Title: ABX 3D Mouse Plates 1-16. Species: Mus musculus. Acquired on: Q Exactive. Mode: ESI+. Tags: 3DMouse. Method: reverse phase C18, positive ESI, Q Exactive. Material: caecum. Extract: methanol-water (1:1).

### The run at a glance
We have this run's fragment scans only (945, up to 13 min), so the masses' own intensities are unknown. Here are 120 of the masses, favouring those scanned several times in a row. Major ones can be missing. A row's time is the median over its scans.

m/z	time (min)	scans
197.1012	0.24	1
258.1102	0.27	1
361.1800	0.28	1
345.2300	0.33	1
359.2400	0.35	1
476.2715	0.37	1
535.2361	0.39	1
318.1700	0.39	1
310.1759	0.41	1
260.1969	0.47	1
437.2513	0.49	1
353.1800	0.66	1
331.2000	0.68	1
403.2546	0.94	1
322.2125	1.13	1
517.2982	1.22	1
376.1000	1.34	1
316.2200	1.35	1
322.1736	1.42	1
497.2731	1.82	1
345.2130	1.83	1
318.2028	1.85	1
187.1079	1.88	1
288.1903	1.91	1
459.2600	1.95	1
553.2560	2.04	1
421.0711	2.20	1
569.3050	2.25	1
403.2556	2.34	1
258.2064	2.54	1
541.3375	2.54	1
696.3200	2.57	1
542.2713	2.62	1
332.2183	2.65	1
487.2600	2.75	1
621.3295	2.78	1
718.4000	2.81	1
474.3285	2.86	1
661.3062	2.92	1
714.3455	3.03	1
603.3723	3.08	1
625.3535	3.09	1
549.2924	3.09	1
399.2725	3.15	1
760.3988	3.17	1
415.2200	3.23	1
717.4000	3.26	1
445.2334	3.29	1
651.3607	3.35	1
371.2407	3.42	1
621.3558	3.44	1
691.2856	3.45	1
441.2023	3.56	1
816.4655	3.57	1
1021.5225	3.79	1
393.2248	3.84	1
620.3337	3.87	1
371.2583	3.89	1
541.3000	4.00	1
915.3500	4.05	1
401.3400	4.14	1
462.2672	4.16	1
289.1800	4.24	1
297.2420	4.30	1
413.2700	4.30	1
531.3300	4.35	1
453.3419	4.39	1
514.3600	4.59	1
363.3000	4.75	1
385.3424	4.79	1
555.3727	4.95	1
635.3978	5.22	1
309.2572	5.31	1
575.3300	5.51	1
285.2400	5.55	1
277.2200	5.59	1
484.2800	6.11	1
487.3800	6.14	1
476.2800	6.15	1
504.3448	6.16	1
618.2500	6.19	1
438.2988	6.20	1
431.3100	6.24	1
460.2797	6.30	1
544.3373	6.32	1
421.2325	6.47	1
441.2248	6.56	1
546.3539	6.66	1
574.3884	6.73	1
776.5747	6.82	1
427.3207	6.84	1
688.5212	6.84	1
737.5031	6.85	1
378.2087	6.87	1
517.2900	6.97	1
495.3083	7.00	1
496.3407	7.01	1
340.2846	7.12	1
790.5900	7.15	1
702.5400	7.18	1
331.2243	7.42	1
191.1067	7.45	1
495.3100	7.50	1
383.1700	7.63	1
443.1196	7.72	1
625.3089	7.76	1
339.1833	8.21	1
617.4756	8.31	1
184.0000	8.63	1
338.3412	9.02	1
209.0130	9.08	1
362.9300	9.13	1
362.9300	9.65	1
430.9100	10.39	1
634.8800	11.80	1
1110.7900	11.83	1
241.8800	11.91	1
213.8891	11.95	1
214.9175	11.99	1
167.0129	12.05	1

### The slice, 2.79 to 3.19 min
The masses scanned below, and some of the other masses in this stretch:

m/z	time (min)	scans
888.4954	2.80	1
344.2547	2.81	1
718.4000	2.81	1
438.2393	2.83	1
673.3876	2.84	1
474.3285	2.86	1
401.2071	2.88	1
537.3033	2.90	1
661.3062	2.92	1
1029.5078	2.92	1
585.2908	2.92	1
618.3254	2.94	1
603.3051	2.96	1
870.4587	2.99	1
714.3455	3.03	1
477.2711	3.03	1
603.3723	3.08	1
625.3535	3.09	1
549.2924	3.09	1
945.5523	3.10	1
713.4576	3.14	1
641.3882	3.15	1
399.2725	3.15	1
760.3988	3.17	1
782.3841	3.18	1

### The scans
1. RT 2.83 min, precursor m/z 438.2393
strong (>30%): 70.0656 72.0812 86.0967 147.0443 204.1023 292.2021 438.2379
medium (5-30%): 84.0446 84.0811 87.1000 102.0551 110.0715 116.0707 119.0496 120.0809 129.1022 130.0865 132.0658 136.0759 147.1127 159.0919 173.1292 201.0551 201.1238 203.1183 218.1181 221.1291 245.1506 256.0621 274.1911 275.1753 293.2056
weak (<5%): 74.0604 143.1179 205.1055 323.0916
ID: [M+H]+ of C25H31N3O4; best candidate, uncertain: Dicoumaroyl Spermidine, O=C(C=Cc1ccc(O)cc1)NCCCCNCCCNC(=O)C=Cc1ccc(O)cc1.
Candidates for C25H31N3O4 [M+H]+, with the chance of each: Dicoumaroyl Spermidine, O=C(C=Cc1ccc(O)cc1)NCCCCNCCCNC(=O)C=Cc1ccc(O)cc1 66%; O=C1CC(c2ccc(O)cc2)NCCCN(C(=O)C=Cc2ccc(O)cc2)CCCCN1 5%; NCCCNCCCCN(C(=O)C=Cc1ccc(O)cc1)C(=O)C=Cc1ccc(O)cc1 3%; other 26%
Peaks: 438.2379 = C25H32N3O4+ (precursor); 292.2021 = C16H26N3O2+; 275.1753 = C16H23N2O2+; 274.1911 = C16H24N3O+; 245.1506 = C11H21N2O4+; 221.1291 = C12H17N2O2+; 218.1181 = C13H16NO2+; 204.1023 = C12H14NO2+; 203.1183 = C12H15N2O+; 201.1238 = C9H17N2O3+; 201.0551 = C12H9O3+; 173.1292 = C8H17N2O2+; 159.0919 = C10H11N2+; 147.1127 = C6H15N2O2+; 147.0443 = C9H7O2+; 143.1179 = C7H15N2O+; 136.0759 = C8H10NO+; 132.0658 = C5H10NO3+; 130.0865 = C6H12NO2+; 129.1022 = C6H13N2O+; 120.0809 = C8H10N+; 119.0496 = C8H7O+; 116.0707 = C5H10NO2+; 110.0715 = C5H8N3+; 102.0551 = C4H8NO2+; 86.0967 = C5H12N+; 84.0811 = C5H10N+; 84.0446 = C4H6NO+; 74.0604 = C3H8NO+; 72.0812 = C4H10N+; 70.0656 = C4H8N+

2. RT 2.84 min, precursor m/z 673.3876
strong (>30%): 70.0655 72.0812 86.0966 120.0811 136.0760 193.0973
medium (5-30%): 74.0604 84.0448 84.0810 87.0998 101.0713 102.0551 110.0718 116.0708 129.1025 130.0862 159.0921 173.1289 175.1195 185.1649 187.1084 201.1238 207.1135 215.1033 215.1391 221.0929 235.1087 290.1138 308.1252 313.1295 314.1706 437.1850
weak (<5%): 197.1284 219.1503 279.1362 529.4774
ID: Small ions: 173.1289 C8H17N2O2+, 159.0921 C10H11N2+, 136.0760 C8H10NO+, 130.0862 C6H12NO2+, 129.1025 C6H13N2O+, 120.0811 C8H10N+, 116.0708 C5H10NO2+, 102.0551 C4H8NO2+, 101.0713 C4H9N2O+, 86.0966 C5H12N+, 84.0810 C5H10N+, 84.0448 C4H6NO+, 74.0604 C3H8NO+, 72.0812 C4H10N+, 70.0655 C4H8N+. Often a marker: 136.0760 (tyrosine immonium), 120.0811 (phenylalanine immonium), 84.0810 (lysine or pipecolate immonium); isomers are possible.

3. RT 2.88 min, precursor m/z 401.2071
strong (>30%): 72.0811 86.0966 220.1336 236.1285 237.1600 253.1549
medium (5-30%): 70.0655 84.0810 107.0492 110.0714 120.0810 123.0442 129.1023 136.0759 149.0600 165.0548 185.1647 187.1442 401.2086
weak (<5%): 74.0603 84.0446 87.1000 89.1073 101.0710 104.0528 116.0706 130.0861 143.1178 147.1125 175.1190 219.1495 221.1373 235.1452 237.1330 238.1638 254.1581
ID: Ion C22H29N2O5+, likely [M+H]+ of C22H28N2O5; structure open.
Candidates for C22H28N2O5 [M+H]+, with the chance of each: O=C(CCc1ccc(O)cc1)NCCCCNC(=O)CCc1ccc(O)c(O)c1 (in silico) 22%; other 78%
Peaks: 401.2086 = C22H29N2O5+ (precursor); 253.1549 = C13H21N2O3+; 237.1600 = C13H21N2O2+; 236.1285 = C13H18NO3+; 220.1336 = C13H18NO2+; 219.1495 = C13H19N2O+; 187.1442 = C9H19N2O2+; 185.1647 = C10H21N2O+; 165.0548 = C9H9O3+; 149.0600 = C9H9O2+; 147.1125 = C6H15N2O2+; 143.1178 = C7H15N2O+; 136.0759 = C8H10NO+; 129.1023 = C6H13N2O+; 123.0442 = C7H7O2+; 120.0810 = C8H10N+; 107.0492 = C7H7O+; 86.0966 = C5H12N+; 84.0810 = C5H10N+; 72.0811 = C4H10N+; 70.0655 = C4H8N+

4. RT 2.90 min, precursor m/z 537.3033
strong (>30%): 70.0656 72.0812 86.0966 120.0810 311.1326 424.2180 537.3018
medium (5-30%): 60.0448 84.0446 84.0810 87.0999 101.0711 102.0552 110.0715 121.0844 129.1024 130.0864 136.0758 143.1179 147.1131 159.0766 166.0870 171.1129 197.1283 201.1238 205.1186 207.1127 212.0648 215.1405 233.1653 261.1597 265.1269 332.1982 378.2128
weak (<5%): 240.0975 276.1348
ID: Tentative formulas, best first: C25H41N6O7+ 0.22. Small ions: 171.1129 C8H15N2O2+, 166.0870 C9H12NO2+, 159.0766 C6H11N2O3+, 147.1131 C6H15N2O2+, 143.1179 C7H15N2O+, 136.0758 C8H10NO+, 130.0864 C6H12NO2+, 129.1024 C6H13N2O+, 120.0810 C8H10N+, 110.0715 C5H8N3+, 102.0552 C4H8NO2+, 101.0711 C4H9N2O+, 86.0966 C5H12N+, 84.0810 C5H10N+, 84.0446 C4H6NO+, 72.0812 C4H10N+, 70.0656 C4H8N+, 60.0448 C2H6NO+. Often a marker: 136.0758 (tyrosine immonium), 120.0810 (phenylalanine immonium), 86.0966 (leucine or isoleucine immonium); isomers are possible.

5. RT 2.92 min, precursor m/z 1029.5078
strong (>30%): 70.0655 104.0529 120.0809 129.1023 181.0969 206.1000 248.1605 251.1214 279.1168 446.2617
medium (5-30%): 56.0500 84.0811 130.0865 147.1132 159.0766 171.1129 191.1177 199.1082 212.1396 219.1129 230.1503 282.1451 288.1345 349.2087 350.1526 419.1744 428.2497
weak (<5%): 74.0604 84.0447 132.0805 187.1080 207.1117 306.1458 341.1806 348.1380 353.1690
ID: Ion formula probably C48H73N10O13S+.
Candidates for C48H72N10O13S [M+H]+, with the chance of each: CSCCC(N)C(=O)NC(Cc1ccccc1)C(=O)NC(C)C(=O)NC(CO)C(=O)NC(Cc1ccccc1)C(=O)N1CCCC1C(=O)NC(C(=O)NC(C(=O)NC(CCCCN)C(=O)O)C(C)O)C(C)O (in silico) 12%; other 88%
Peaks: 248.1605 = C10H22N3O4+; 230.1503 = C10H20N3O3+; 191.1177 = C11H15N2O+; 181.0969 = C9H13N2O2+; 171.1129 = C8H15N2O2+; 159.0766 = C6H11N2O3+; 147.1132 = C6H15N2O2+; 132.0805 = C9H10N+; 130.0865 = C6H12NO2+; 129.1023 = C6H13N2O+; 120.0809 = C8H10N+; 104.0529 = C4H10NS+; 84.0811 = C5H10N+; 84.0447 = C4H6NO+; 74.0604 = C3H8NO+; 70.0655 = C4H8N+; 56.0500 = C3H6N+

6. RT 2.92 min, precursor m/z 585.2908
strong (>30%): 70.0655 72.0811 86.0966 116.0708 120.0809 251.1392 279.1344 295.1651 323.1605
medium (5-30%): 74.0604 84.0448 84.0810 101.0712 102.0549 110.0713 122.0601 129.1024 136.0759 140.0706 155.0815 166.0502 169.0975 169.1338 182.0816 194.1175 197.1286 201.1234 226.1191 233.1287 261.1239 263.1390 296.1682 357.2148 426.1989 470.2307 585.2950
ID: Small ions: 169.1338 C9H17N2O+, 169.0975 C8H13N2O2+, 155.0815 C7H11N2O2+, 140.0706 C7H10NO2+, 136.0759 C8H10NO+, 129.1024 C6H13N2O+, 122.0601 C7H8NO+, 120.0809 C8H10N+, 116.0708 C5H10NO2+, 110.0713 C5H8N3+, 102.0549 C4H8NO2+, 101.0712 C4H9N2O+, 86.0966 C5H12N+, 84.0810 C5H10N+, 84.0448 C4H6NO+, 74.0604 C3H8NO+, 72.0811 C4H10N+, 70.0655 C4H8N+. Often a marker: 120.0809 (phenylalanine immonium), 86.0966 (leucine or isoleucine immonium), 84.0810 (lysine or pipecolate immonium); isomers are possible.

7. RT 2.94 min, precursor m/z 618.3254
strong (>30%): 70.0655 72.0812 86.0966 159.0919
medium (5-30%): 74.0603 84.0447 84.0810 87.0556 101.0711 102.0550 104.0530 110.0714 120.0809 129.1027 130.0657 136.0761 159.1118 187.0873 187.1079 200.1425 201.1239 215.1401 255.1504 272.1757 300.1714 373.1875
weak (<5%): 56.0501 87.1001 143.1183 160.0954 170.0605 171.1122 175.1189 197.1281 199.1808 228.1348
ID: Ion C29H44N7O8+, likely [M+H]+ of C29H43N7O8; structure open. Class: Polypeptides. A better scan would help confirm this.
Peaks: 300.1714 = C17H22N3O2+; 272.1757 = C16H22N3O+; 255.1504 = C16H19N2O+; 215.1401 = C10H19N2O3+; 201.1239 = C9H17N2O3+; 187.1079 = C8H15N2O3+; 187.0873 = C11H11N2O+; 171.1122 = C8H15N2O2+; 159.0919 = C10H11N2+; 136.0761 = C8H10NO+; 130.0657 = C9H8N+; 129.1027 = C6H13N2O+; 120.0809 = C8H10N+; 110.0714 = C5H8N3+; 102.0550 = C4H8NO2+; 101.0711 = C4H9N2O+; 87.0556 = C3H7N2O+; 86.0966 = C5H12N+; 84.0810 = C5H10N+; 84.0447 = C4H6NO+; 74.0603 = C3H8NO+; 72.0812 = C4H10N+; 70.0655 = C4H8N+

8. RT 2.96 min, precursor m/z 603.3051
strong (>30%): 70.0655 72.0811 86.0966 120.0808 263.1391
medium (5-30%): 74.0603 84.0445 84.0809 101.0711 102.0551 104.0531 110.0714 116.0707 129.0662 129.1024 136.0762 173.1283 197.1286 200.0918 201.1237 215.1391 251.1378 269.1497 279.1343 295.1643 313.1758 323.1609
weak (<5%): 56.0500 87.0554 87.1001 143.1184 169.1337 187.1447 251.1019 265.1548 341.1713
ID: Small ions: 136.0762 C8H10NO+, 129.1024 C6H13N2O+, 129.0662 C5H9N2O2+, 120.0808 C8H10N+, 116.0707 C5H10NO2+, 110.0714 C5H8N3+, 102.0551 C4H8NO2+, 101.0711 C4H9N2O+, 86.0966 C5H12N+, 84.0809 C5H10N+, 84.0445 C4H6NO+, 74.0603 C3H8NO+, 72.0811 C4H10N+, 70.0655 C4H8N+. Often a marker: 136.0762 (tyrosine immonium), 120.0808 (phenylalanine immonium), 110.0714 (histidine immonium); isomers are possible.

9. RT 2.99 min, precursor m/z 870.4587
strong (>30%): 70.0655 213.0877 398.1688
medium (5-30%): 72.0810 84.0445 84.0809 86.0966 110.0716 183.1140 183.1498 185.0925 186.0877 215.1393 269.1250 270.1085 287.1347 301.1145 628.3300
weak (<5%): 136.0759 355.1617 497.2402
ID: Ion C38H64N9O14+, likely [M+H]+ of C38H63N9O14; structure open. Class: Polypeptides.
Peaks: 270.1085 = C11H16N3O5+; 215.1393 = C10H19N2O3+; 186.0877 = C7H12N3O3+; 185.0925 = C8H13N2O3+; 183.1498 = C10H19N2O+; 183.1140 = C9H15N2O2+; 136.0759 = C8H10NO+; 110.0716 = C5H8N3+; 86.0966 = C5H12N+; 84.0809 = C5H10N+; 84.0445 = C4H6NO+; 72.0810 = C4H10N+; 70.0655 = C4H8N+

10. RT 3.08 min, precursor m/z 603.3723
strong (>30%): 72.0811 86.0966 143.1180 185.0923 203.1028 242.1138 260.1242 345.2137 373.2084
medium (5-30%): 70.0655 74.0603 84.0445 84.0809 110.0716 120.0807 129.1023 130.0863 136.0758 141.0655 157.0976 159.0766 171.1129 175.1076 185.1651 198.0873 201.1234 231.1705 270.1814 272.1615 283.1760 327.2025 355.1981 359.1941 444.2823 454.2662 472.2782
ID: Ion formula probably C27H51N6O9+.
Peaks: 472.2782 = C21H38N5O7+; 454.2662 = C21H36N5O6+; 444.2823 = C20H38N5O6+; 373.2084 = C16H29N4O6+; 345.2137 = C15H29N4O5+; 272.1615 = C12H22N3O4+; 270.1814 = C13H24N3O3+; 260.1242 = C10H18N3O5+; 242.1138 = C10H16N3O4+; 231.1705 = C11H23N2O3+; 203.1028 = C8H15N2O4+; 201.1234 = C9H17N2O3+; 198.0873 = C8H12N3O3+; 185.1651 = C10H21N2O+; 185.0923 = C8H13N2O3+; 175.1076 = C7H15N2O3+; 171.1129 = C8H15N2O2+; 159.0766 = C6H11N2O3+; 157.0976 = C7H13N2O2+; 143.1180 = C7H15N2O+; 141.0655 = C6H9N2O2+; 136.0758 = C8H10NO+; 130.0863 = C6H12NO2+; 129.1023 = C6H13N2O+; 120.0807 = C8H10N+; 110.0716 = C5H8N3+; 86.0966 = C5H12N+; 84.0809 = C5H10N+; 84.0445 = C4H6NO+; 74.0603 = C3H8NO+; 72.0811 = C4H10N+; 70.0655 = C4H8N+

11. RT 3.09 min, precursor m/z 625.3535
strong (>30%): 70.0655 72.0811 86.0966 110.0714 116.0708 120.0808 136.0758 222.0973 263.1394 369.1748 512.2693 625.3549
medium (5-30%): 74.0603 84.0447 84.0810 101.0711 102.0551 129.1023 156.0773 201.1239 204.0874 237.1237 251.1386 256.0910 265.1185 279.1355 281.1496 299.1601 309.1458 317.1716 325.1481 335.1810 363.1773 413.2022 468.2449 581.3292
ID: Tentative formulas, best first: C28H53N2O13+ 0.12. Small ions: 136.0758 C8H10NO+, 129.1023 C6H13N2O+, 120.0808 C8H10N+, 116.0708 C5H10NO2+, 110.0714 C5H8N3+, 102.0551 C4H8NO2+, 101.0711 C4H9N2O+, 86.0966 C5H12N+, 84.0810 C5H10N+, 84.0447 C4H6NO+, 74.0603 C3H8NO+, 72.0811 C4H10N+, 70.0655 C4H8N+. Often a marker: 136.0758 (tyrosine immonium), 120.0808 (phenylalanine immonium), 110.0714 (histidine immonium); isomers are possible.

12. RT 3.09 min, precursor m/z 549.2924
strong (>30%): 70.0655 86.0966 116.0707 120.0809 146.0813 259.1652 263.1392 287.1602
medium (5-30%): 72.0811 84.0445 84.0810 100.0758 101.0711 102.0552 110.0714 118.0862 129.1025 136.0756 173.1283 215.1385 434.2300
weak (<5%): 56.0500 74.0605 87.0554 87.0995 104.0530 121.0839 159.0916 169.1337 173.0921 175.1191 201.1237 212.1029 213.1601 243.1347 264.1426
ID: Ion C27H41N4O8+, likely [M+H]+ of C27H40N4O8; structure open.
Peaks: 434.2300 = C22H32N3O6+; 287.1602 = C13H23N2O5+; 263.1392 = C14H19N2O3+; 259.1652 = C12H23N2O4+; 215.1385 = C10H19N2O3+; 173.1283 = C8H17N2O2+; 159.0916 = C10H11N2+; 146.0813 = C6H12NO3+; 136.0756 = C8H10NO+; 129.1025 = C6H13N2O+; 120.0809 = C8H10N+; 118.0862 = C5H12NO2+; 116.0707 = C5H10NO2+; 110.0714 = C5H8N3+; 102.0552 = C4H8NO2+; 101.0711 = C4H9N2O+; 100.0758 = C5H10NO+; 86.0966 = C5H12N+; 84.0810 = C5H10N+; 84.0445 = C4H6NO+; 72.0811 = C4H10N+; 70.0655 = C4H8N+

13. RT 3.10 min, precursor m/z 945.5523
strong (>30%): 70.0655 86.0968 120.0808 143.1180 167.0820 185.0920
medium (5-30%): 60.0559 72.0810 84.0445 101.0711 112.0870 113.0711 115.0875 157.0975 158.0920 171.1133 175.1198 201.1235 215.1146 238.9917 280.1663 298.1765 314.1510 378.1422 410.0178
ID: Ion formula probably C44H73N12O11+. Class: Polypeptides.
Peaks: 314.1510 = C17H20N3O3+; 280.1663 = C14H22N3O3+; 215.1146 = C8H15N4O3+; 201.1235 = C9H17N2O3+; 185.0920 = C8H13N2O3+; 175.1198 = C6H15N4O2+; 171.1133 = C8H15N2O2+; 167.0820 = C8H11N2O2+; 158.0920 = C6H12N3O2+; 157.0975 = C7H13N2O2+; 143.1180 = C7H15N2O+; 120.0808 = C8H10N+; 115.0875 = C5H11N2O+; 113.0711 = C5H9N2O+; 112.0870 = C5H10N3+; 101.0711 = C4H9N2O+; 86.0968 = C5H12N+; 84.0445 = C4H6NO+; 72.0810 = C4H10N+; 70.0655 = C4H8N+

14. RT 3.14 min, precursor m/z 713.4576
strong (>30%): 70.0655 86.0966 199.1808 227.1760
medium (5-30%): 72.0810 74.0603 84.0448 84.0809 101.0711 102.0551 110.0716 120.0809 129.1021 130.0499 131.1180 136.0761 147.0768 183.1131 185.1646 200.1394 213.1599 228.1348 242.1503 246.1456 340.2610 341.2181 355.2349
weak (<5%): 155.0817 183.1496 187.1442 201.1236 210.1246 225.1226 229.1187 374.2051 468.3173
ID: Ion formula probably C33H61N8O9+.
Peaks: 242.1503 = C11H20N3O3+; 228.1348 = C10H18N3O3+; 227.1760 = C12H23N2O2+; 213.1599 = C11H21N2O2+; 200.1394 = C9H18N3O2+; 199.1808 = C11H23N2O+; 187.1442 = C9H19N2O2+; 185.1646 = C10H21N2O+; 183.1131 = C9H15N2O2+; 147.0768 = C5H11N2O3+; 136.0761 = C8H10NO+; 131.1180 = C6H15N2O+; 130.0499 = C5H8NO3+; 129.1021 = C6H13N2O+; 120.0809 = C8H10N+; 110.0716 = C5H8N3+; 102.0551 = C4H8NO2+; 101.0711 = C4H9N2O+; 86.0966 = C5H12N+; 84.0809 = C5H10N+; 84.0448 = C4H6NO+; 74.0603 = C3H8NO+; 72.0810 = C4H10N+; 70.0655 = C4H8N+

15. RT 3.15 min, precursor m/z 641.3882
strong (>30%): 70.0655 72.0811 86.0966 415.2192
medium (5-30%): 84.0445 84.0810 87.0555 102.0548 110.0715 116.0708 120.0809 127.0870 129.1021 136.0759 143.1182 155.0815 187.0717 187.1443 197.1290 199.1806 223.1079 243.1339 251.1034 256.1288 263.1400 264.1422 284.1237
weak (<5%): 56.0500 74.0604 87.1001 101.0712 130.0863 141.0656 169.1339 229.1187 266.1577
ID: Ion C30H53N6O9+, likely [M+H]+ of C30H52N6O9; structure open.
Peaks: 415.2192 = C18H31N4O7+; 284.1237 = C12H18N3O5+; 263.1400 = C14H19N2O3+; 256.1288 = C11H18N3O4+; 243.1339 = C11H19N2O4+; 223.1079 = C11H15N2O3+; 199.1806 = C11H23N2O+; 197.1290 = C10H17N2O2+; 187.1443 = C9H19N2O2+; 187.0717 = C7H11N2O4+; 155.0815 = C7H11N2O2+; 143.1182 = C7H15N2O+; 136.0759 = C8H10NO+; 129.1021 = C6H13N2O+; 127.0870 = C6H11N2O+; 120.0809 = C8H10N+; 116.0708 = C5H10NO2+; 110.0715 = C5H8N3+; 102.0548 = C4H8NO2+; 87.0555 = C3H7N2O+; 86.0966 = C5H12N+; 84.0810 = C5H10N+; 84.0445 = C4H6NO+; 72.0811 = C4H10N+; 70.0655 = C4H8N+

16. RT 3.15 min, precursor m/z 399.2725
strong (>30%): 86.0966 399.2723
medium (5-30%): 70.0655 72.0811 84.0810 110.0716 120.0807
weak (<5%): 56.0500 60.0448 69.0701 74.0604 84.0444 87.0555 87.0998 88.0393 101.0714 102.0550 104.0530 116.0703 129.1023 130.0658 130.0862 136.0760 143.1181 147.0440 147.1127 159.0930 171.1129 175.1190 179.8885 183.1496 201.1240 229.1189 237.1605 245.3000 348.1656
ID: Tentative formulas, best first: C18H35N6O4+ 0.08. Small ions: 136.0760 C8H10NO+, 130.0862 C6H12NO2+, 129.1023 C6H13N2O+, 120.0807 C8H10N+, 110.0716 C5H8N3+, 102.0550 C4H8NO2+, 86.0966 C5H12N+, 84.0810 C5H10N+, 84.0444 C4H6NO+, 72.0811 C4H10N+, 70.0655 C4H8N+. Often a marker: 120.0807 (phenylalanine immonium), 110.0716 (histidine immonium), 86.0966 (leucine or isoleucine immonium); isomers are possible.

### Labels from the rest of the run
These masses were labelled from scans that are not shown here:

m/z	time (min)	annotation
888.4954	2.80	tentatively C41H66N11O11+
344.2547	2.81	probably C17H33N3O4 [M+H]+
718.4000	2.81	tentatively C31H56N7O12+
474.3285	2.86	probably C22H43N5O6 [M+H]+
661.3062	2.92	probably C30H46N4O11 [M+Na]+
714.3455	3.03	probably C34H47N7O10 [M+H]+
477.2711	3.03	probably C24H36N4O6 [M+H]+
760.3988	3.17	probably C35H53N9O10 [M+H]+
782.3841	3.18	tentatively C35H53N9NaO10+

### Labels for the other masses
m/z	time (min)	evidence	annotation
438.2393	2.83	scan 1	tentatively Dicoumaroyl Spermidine, C25H31N3O4 [M+H]+
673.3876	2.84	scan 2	no label
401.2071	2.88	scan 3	probably C22H28N2O5 [M+H]+
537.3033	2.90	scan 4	no label
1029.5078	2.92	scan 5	tentatively C48H73N10O13S+
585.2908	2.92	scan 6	no label
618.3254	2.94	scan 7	probably C29H43N7O8 [M+H]+
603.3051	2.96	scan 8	no label
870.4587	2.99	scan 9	probably C38H63N9O14 [M+H]+
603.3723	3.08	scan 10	tentatively C27H51N6O9+
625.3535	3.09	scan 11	no label
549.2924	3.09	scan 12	probably C27H40N4O8 [M+H]+
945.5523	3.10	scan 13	tentatively C44H73N12O11+
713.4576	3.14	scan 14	tentatively C33H61N8O9+
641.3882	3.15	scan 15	probably C30H52N6O9 [M+H]+
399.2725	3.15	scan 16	no label